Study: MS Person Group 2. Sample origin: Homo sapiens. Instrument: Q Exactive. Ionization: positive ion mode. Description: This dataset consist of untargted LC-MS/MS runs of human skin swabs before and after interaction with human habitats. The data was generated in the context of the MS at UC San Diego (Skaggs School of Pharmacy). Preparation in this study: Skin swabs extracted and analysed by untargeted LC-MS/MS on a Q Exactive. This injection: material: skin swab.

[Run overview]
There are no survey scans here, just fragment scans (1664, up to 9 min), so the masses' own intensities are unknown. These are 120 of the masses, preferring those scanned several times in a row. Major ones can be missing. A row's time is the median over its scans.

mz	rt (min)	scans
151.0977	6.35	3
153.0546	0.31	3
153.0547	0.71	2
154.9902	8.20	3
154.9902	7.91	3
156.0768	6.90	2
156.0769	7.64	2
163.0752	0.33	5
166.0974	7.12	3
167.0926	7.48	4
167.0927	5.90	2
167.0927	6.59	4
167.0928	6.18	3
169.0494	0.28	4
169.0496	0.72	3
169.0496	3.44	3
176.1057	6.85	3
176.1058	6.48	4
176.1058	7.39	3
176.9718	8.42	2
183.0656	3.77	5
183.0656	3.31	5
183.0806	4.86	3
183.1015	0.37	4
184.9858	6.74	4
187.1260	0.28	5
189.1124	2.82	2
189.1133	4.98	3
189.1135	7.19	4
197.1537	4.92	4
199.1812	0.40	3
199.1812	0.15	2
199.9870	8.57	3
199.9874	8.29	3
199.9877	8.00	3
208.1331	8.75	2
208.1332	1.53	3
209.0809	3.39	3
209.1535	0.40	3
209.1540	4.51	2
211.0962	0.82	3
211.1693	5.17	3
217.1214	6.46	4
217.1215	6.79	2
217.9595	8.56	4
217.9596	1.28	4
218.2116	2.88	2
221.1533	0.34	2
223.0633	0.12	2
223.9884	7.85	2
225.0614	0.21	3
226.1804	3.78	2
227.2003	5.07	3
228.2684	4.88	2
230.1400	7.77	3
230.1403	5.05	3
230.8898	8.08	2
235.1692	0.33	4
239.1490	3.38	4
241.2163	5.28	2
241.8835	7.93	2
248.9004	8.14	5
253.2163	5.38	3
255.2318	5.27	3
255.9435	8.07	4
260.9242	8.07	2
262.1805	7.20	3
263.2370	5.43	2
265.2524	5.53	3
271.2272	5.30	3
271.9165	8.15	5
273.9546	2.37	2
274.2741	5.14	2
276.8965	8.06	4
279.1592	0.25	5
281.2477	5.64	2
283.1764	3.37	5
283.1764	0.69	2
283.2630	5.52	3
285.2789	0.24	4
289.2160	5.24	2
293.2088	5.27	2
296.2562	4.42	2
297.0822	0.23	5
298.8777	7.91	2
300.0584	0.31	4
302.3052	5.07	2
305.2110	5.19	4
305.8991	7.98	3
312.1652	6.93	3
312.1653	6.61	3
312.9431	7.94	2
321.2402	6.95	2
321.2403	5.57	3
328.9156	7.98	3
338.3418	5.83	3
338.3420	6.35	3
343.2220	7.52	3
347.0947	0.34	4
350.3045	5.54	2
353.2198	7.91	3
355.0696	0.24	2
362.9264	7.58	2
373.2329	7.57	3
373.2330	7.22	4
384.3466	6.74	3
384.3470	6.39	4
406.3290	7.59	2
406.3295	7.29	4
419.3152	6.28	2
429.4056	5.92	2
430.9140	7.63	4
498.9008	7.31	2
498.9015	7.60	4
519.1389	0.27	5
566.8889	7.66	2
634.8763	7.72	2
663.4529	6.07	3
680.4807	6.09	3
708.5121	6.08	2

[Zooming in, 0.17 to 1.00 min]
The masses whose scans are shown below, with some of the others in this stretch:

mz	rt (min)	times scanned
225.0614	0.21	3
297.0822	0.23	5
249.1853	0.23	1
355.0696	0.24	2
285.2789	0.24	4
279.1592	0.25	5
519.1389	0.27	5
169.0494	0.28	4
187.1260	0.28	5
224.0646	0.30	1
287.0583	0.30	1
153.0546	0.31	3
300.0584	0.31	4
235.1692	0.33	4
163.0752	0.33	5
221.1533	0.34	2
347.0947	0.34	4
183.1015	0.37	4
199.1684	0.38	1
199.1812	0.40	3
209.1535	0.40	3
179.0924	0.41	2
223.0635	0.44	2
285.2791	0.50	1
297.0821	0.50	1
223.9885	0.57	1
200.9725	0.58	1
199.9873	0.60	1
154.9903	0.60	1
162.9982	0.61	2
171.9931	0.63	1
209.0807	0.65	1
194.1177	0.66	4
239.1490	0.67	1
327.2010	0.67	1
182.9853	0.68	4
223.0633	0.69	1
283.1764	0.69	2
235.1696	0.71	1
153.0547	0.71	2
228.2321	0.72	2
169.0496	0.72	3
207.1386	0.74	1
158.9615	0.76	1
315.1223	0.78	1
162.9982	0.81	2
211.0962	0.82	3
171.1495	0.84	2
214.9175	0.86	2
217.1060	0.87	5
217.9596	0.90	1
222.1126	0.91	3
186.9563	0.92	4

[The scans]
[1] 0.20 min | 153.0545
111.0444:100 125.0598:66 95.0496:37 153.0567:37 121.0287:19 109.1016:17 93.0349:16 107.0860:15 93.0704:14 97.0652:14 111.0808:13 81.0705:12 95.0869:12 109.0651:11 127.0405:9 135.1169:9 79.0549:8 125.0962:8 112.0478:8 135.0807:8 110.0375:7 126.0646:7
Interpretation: Ion formula C8H9O3+; adduct and structure open. Confidence 1.00.
Assigned peaks:
- 153.0567: precursor
- 125.0598: C7H9O2+ (loss of CO)
- 121.0287: C7H5O2+ (loss of CH4O)
- 111.0444: C6H7O2+ (loss of C2H2O)
- 109.0651: C7H9O+ (loss of CO2)
- 97.0652: C6H9O+ (loss of C2O2)
- 95.0496: C6H7O+ (loss of C2H2O2)
- 81.0705: C6H9+ (loss of C2O3)
- 79.0549: C6H7+ (loss of C2H2O3)

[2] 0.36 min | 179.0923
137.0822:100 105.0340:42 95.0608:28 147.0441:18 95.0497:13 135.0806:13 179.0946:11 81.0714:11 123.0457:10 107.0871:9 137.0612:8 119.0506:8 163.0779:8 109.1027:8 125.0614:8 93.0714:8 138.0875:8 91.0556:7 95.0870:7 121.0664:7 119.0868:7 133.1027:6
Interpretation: Ion formula C8H11N4O+; adduct and structure open. This ion alone may not settle the call. Confidence 0.92.
Assigned peaks:
- 179.0946: precursor
- 147.0441: C7H5N3O+•
- 137.0822: C6H9N4+ (loss of C2H2O)
- 95.0608: C5H7N2+ (loss of C3H4N2O)
- 95.0497: C6H7O+ (loss of C2H4N4)

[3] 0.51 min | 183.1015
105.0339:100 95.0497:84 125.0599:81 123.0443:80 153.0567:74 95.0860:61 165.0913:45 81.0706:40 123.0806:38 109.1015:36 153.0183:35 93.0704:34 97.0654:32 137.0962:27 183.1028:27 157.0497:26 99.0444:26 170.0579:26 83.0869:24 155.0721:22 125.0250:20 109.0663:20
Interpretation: Ion C10H15O3+, likely [M+H]+ of C10H14O3; structure open. Confidence 0.84.
Assigned peaks:
- 183.1028: precursor
- 165.0913: C10H13O2+ (loss of H2O)
- 137.0962: C9H13O+ (loss of CH2O2)
- 125.0599: C7H9O2+ (loss of C3H6O)
- 123.0806: C8H11O+ (loss of C2H4O2)
- 123.0443: C7H7O2+ (loss of C3H8O)
- 109.1015: C8H13+ (loss of C2H2O3)
- 105.0339: C7H5O+
- 99.0444: C5H7O2+ (loss of C5H8O)
- 97.0654: C6H9O+ (loss of C4H6O2)
- 95.0860: C7H11+ (loss of C3H4O3)
- 95.0497: C6H7O+ (loss of C4H8O2)
- 93.0704: C7H9+ (loss of C3H6O3)
- 81.0706: C6H9+ (loss of C4H6O3)

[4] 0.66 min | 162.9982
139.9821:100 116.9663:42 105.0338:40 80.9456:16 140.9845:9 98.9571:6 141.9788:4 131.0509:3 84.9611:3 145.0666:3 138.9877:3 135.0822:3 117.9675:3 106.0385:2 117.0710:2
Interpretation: Likely inorganic or metal-containing ion. Confidence 0.80.

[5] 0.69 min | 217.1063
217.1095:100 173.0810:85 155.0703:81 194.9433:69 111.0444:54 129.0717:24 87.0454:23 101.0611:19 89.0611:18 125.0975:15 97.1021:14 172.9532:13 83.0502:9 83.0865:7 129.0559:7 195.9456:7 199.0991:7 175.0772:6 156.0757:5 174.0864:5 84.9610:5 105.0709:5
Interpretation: Low-mass fragments fit 129.0559 C6H9O3+, 105.0709 C8H9+, 97.1021 C7H13+, 83.0865 C6H11+, 83.0502 C5H7O+. No confident formula. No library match.

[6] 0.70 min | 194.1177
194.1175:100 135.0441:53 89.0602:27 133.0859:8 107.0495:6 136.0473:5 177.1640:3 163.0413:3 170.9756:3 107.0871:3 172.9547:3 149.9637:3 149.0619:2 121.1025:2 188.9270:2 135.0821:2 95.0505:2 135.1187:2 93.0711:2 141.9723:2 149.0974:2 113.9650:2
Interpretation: Ion formula C11H16NO2+; adduct and structure open. Confidence 0.99.
Assigned peaks:
- 194.1175: precursor
- 135.0441: C8H7O2+ (loss of C3H9N)
- 121.1025: C9H13+ (loss of C2H3NO2)
- 107.0495: C7H7O+ (loss of C4H9NO)

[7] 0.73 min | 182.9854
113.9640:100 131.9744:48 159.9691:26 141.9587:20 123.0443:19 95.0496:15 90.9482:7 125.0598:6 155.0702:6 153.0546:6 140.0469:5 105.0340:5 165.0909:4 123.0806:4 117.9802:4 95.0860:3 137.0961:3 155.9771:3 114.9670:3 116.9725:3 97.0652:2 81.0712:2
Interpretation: Reads as iron adduct ion (FeC5H7N2O2+). This scan alone may not settle the call. Confidence 0.76.

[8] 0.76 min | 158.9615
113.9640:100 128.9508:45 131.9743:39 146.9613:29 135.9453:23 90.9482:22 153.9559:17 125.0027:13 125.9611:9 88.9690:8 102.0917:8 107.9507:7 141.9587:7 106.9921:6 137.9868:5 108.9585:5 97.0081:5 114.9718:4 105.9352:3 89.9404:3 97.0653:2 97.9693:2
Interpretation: Likely salt cluster ion. Confidence 0.80.

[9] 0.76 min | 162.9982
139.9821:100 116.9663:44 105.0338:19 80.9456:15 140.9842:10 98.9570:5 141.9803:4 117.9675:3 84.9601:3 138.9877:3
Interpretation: Likely inorganic or metal-containing ion. Confidence 0.80.

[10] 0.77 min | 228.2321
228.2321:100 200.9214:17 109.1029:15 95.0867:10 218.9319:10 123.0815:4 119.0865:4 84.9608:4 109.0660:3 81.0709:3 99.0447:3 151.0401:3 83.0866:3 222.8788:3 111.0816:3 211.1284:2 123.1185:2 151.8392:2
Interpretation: Tentative composition C14H30NO+. This scan alone may not settle the call.

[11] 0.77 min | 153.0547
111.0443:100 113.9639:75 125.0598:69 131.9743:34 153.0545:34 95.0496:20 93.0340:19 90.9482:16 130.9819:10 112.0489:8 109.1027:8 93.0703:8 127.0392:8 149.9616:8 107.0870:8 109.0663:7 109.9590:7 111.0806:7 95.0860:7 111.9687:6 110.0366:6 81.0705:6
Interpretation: Tentatively Vanillin, COc1cc(C=O)ccc1O or a related isomer (C8H8O3, [M+H]+). Confidence 0.54.
Structure candidates for C8H8O3 [M+H]+, most likely first:
- Vanillin, COc1cc(C=O)ccc1O, p=30%
- Ortho-Vanillin, COc1cccc(C=O)c1O, p=4%
- not listed, p=66%
Assigned peaks:
- 153.0545: precursor
- 127.0392: C6H7O3+ (loss of C2H2)
- 125.0598: C7H9O2+ (loss of CO)
- 111.0443: C6H7O2+ (loss of C2H2O)
- 95.0496: C6H7O+ (loss of C2H2O2)
- 93.0340: C6H5O+ (loss of C2H4O2)
- 81.0705: C6H9+ (loss of C2O3)

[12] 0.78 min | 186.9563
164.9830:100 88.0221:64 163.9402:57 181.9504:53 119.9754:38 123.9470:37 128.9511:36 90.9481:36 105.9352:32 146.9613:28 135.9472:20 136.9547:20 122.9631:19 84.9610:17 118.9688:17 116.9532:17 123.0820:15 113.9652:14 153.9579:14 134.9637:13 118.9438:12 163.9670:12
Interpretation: Likely inorganic or metal-containing ion. Confidence 0.80.

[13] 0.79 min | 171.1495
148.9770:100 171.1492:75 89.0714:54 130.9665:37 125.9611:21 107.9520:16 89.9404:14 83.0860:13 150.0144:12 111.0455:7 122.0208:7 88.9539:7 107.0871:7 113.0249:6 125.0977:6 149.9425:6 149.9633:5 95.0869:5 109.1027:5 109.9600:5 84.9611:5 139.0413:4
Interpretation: Tentative composition C9H19N2O+. Much of the strong signal is not assigned to this ion.

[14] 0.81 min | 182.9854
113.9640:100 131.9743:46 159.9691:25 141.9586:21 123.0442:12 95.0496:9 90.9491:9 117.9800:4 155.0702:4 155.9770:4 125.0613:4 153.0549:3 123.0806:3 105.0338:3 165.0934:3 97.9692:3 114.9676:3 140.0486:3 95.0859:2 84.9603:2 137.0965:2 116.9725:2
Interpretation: Likely inorganic or metal-containing ion. Confidence 0.80.

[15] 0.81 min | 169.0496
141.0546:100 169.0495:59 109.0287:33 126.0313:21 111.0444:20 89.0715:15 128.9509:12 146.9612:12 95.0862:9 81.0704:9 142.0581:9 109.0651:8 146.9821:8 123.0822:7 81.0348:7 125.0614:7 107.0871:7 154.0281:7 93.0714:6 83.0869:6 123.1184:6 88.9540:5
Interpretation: Ion C8H9O4+, likely [M+H]+ of C8H8O4; structure open. Confidence 0.79.
Structure candidates for C8H8O4 [M+H]+, most likely first:
- (4-methoxy-6-oxocyclohexa-1,3-dien-1-yl) formate, COC1=CC=C(OC=O)C(=O)C1, p=14%
- (4-hydroxy-3-methoxyphenyl) formate, COc1cc(OC=O)ccc1O, p=5%
- 2,6-Dimethoxyquinone, COC1=CC(=O)C=C(OC)C1=O, p=4%
- not listed, p=77%
Assigned peaks:
- 169.0495: precursor
- 141.0546: C7H9O3+ (loss of CO)
- 126.0313: C6H6O3+•
- 111.0444: C6H7O2+ (loss of C2H2O2)
- 109.0287: C6H5O2+ (loss of C2H4O2)
- 81.0704: C6H9+ (loss of C2O4)

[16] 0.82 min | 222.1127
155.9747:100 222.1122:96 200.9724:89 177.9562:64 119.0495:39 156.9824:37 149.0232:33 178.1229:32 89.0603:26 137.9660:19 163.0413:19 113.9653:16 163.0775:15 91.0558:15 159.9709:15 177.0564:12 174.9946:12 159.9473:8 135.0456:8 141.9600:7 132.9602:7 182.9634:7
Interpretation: Tentative composition C12H16NO3+. This scan alone may not settle the call. Much of the strong signal is not assigned to this ion.

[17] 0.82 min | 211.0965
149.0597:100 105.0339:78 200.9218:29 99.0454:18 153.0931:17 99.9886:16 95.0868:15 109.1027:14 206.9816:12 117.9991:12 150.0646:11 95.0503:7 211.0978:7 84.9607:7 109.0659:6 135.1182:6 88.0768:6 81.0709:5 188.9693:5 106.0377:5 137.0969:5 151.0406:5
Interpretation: Tentatively 2-(2-Hydroxyethoxy)ethyl benzoate, O=C(OCCOCCO)c1ccccc1 or a related isomer (C11H14O4, [M+H]+). Confidence 0.52. Likely class: Benzene and substituted derivatives.
Structure candidates for C11H14O4 [M+H]+, most likely first:
- 2-(2-Hydroxyethoxy)ethyl benzoate, O=C(OCCOCCO)c1ccccc1, p=43%
- not listed, p=57%
Assigned peaks:
- 211.0978: precursor
- 149.0597: C9H9O2+ (loss of C2H6O2)
- 137.0969: C9H13O+ (loss of C2H2O3)
- 109.0659: C7H9O+ (loss of C4H6O3)
- 105.0339: C7H5O+ (loss of C4H10O3)
- 95.0503: C6H7O+ (loss of C5H8O3)
- 81.0709: C6H9+ (loss of C5H6O4)

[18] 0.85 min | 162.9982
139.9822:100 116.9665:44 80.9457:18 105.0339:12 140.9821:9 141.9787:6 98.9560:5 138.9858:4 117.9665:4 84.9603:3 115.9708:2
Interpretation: Likely inorganic or metal-containing ion. Confidence 0.80.

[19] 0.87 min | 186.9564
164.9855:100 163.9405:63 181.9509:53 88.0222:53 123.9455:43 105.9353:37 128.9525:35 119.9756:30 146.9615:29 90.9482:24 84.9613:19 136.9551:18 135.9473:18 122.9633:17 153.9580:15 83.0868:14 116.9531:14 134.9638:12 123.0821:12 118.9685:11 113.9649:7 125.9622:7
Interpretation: Likely inorganic or metal-containing ion. Confidence 0.80.

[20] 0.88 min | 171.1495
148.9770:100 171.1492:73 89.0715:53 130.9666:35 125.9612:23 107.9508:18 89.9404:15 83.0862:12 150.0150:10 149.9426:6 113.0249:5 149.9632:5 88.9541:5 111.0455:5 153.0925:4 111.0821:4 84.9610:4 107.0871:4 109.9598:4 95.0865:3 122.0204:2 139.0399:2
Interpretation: Tentative composition C9H19N2O+. Much of the strong signal is not assigned to this ion.

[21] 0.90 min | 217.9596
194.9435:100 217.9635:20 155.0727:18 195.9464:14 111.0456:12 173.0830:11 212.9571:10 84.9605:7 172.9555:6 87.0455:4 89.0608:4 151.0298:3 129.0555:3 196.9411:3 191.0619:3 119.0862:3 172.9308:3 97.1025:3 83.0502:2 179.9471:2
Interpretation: Likely inorganic or metal-containing ion. Confidence 0.80.

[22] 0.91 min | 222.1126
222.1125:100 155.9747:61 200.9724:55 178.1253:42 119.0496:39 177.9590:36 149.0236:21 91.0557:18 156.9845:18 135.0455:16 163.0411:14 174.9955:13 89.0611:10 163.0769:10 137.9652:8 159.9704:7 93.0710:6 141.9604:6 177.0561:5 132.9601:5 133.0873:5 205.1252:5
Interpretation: Tentative composition C12H16NO3+. This scan alone may not settle the call.

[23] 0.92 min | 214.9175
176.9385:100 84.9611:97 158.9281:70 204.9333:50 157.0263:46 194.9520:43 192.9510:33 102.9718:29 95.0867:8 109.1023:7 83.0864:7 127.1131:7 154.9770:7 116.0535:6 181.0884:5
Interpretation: Likely inorganic or metal-containing ion. Confidence 0.80.

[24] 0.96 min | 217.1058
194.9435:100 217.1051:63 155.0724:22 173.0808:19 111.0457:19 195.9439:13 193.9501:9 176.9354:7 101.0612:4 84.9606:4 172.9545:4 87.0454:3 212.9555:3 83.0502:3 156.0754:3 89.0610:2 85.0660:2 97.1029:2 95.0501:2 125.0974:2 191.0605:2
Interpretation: Likely inorganic or metal-containing ion. This scan alone may not settle the call. Confidence 0.73.

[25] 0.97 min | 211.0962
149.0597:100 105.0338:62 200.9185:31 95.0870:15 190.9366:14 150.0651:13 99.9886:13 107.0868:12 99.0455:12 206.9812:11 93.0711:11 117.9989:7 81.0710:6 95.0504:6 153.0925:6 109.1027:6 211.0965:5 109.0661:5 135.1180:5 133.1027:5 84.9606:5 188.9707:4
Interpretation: Tentatively 2-(2-Hydroxyethoxy)ethyl benzoate, O=C(OCCOCCO)c1ccccc1 or a related isomer (C11H14O4, [M+H]+). Confidence 0.52. Likely class: Benzene and substituted derivatives.
Structure candidates for C11H14O4 [M+H]+, most likely first:
- 2-(2-Hydroxyethoxy)ethyl benzoate, O=C(OCCOCCO)c1ccccc1, p=42%
- not listed, p=58%
Assigned peaks:
- 211.0965: precursor
- 153.0925: C9H13O2+ (loss of C2H2O2)
- 149.0597: C9H9O2+ (loss of C2H6O2)
- 109.0661: C7H9O+ (loss of C4H6O3)
- 107.0868: C8H11+ (loss of C3H4O4)
- 105.0338: C7H5O+ (loss of C4H10O3)
- 95.0504: C6H7O+ (loss of C5H8O3)
- 93.0711: C7H9+ (loss of C4H6O4)
- 81.0710: C6H9+ (loss of C5H6O4)

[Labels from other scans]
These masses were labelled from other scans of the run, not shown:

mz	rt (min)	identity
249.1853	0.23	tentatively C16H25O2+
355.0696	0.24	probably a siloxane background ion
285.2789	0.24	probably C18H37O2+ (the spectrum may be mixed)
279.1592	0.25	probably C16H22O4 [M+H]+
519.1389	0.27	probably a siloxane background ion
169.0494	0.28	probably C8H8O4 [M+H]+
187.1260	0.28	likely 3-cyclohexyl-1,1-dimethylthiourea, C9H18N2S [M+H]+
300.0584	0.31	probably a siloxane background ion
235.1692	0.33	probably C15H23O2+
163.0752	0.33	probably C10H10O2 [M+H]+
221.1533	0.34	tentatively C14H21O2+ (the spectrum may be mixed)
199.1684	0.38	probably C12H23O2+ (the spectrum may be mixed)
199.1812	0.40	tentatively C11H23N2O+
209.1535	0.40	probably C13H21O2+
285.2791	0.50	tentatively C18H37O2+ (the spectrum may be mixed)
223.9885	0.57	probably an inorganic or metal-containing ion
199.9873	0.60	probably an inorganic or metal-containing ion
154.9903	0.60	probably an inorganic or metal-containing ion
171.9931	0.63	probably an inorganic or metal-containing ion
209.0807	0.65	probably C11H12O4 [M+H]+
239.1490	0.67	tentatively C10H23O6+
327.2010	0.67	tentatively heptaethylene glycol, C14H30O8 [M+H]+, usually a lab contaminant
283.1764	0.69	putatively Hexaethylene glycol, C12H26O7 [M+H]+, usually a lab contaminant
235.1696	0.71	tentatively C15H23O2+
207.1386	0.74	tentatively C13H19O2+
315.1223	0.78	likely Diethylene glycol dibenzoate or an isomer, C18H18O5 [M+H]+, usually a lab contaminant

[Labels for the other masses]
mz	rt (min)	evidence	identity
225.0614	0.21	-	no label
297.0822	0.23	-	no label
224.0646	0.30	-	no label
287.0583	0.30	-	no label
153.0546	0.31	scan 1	C8H9O3+
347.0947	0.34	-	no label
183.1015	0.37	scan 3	probably C10H14O3 [M+H]+
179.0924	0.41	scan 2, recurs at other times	probably C8H11N4O+ (perhaps background, or a peak's tail)
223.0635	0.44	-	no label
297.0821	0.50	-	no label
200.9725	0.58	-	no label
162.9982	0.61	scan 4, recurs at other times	probably an inorganic or metal-containing ion (perhaps background, or a peak's tail)
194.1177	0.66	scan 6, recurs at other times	C11H16NO2+ (perhaps background, or a peak's tail)
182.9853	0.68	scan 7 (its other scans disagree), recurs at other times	probably an iron adduct ion (perhaps background, or a peak's tail)
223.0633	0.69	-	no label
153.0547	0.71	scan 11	tentatively Vanillin or an isomer, C8H8O3 [M+H]+
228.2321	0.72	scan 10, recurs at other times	tentatively C14H30NO+ (perhaps background, or a peak's tail)
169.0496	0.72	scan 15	probably C8H8O4 [M+H]+
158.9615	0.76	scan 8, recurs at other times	probably a salt cluster ion (perhaps background, or a peak's tail)
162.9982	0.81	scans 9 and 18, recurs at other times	probably an inorganic or metal-containing ion (perhaps background, or a peak's tail)
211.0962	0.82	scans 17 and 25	tentatively 2-(2-Hydroxyethoxy)ethyl benzoate or an isomer, C11H14O4 [M+H]+, usually a lab contaminant
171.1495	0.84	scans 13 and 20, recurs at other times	tentatively C9H19N2O+ (the spectrum may be mixed) (perhaps background, or a peak's tail)
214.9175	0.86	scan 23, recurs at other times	probably an inorganic or metal-containing ion (perhaps background, or a peak's tail)
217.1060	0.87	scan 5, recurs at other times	no label (perhaps background, or a peak's tail)
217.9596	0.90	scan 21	probably an inorganic or metal-containing ion
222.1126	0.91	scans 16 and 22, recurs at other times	tentatively C12H16NO3+ (the spectrum may be mixed) (perhaps background, or a peak's tail)
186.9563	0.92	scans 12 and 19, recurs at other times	probably an inorganic or metal-containing ion (perhaps background, or a peak's tail)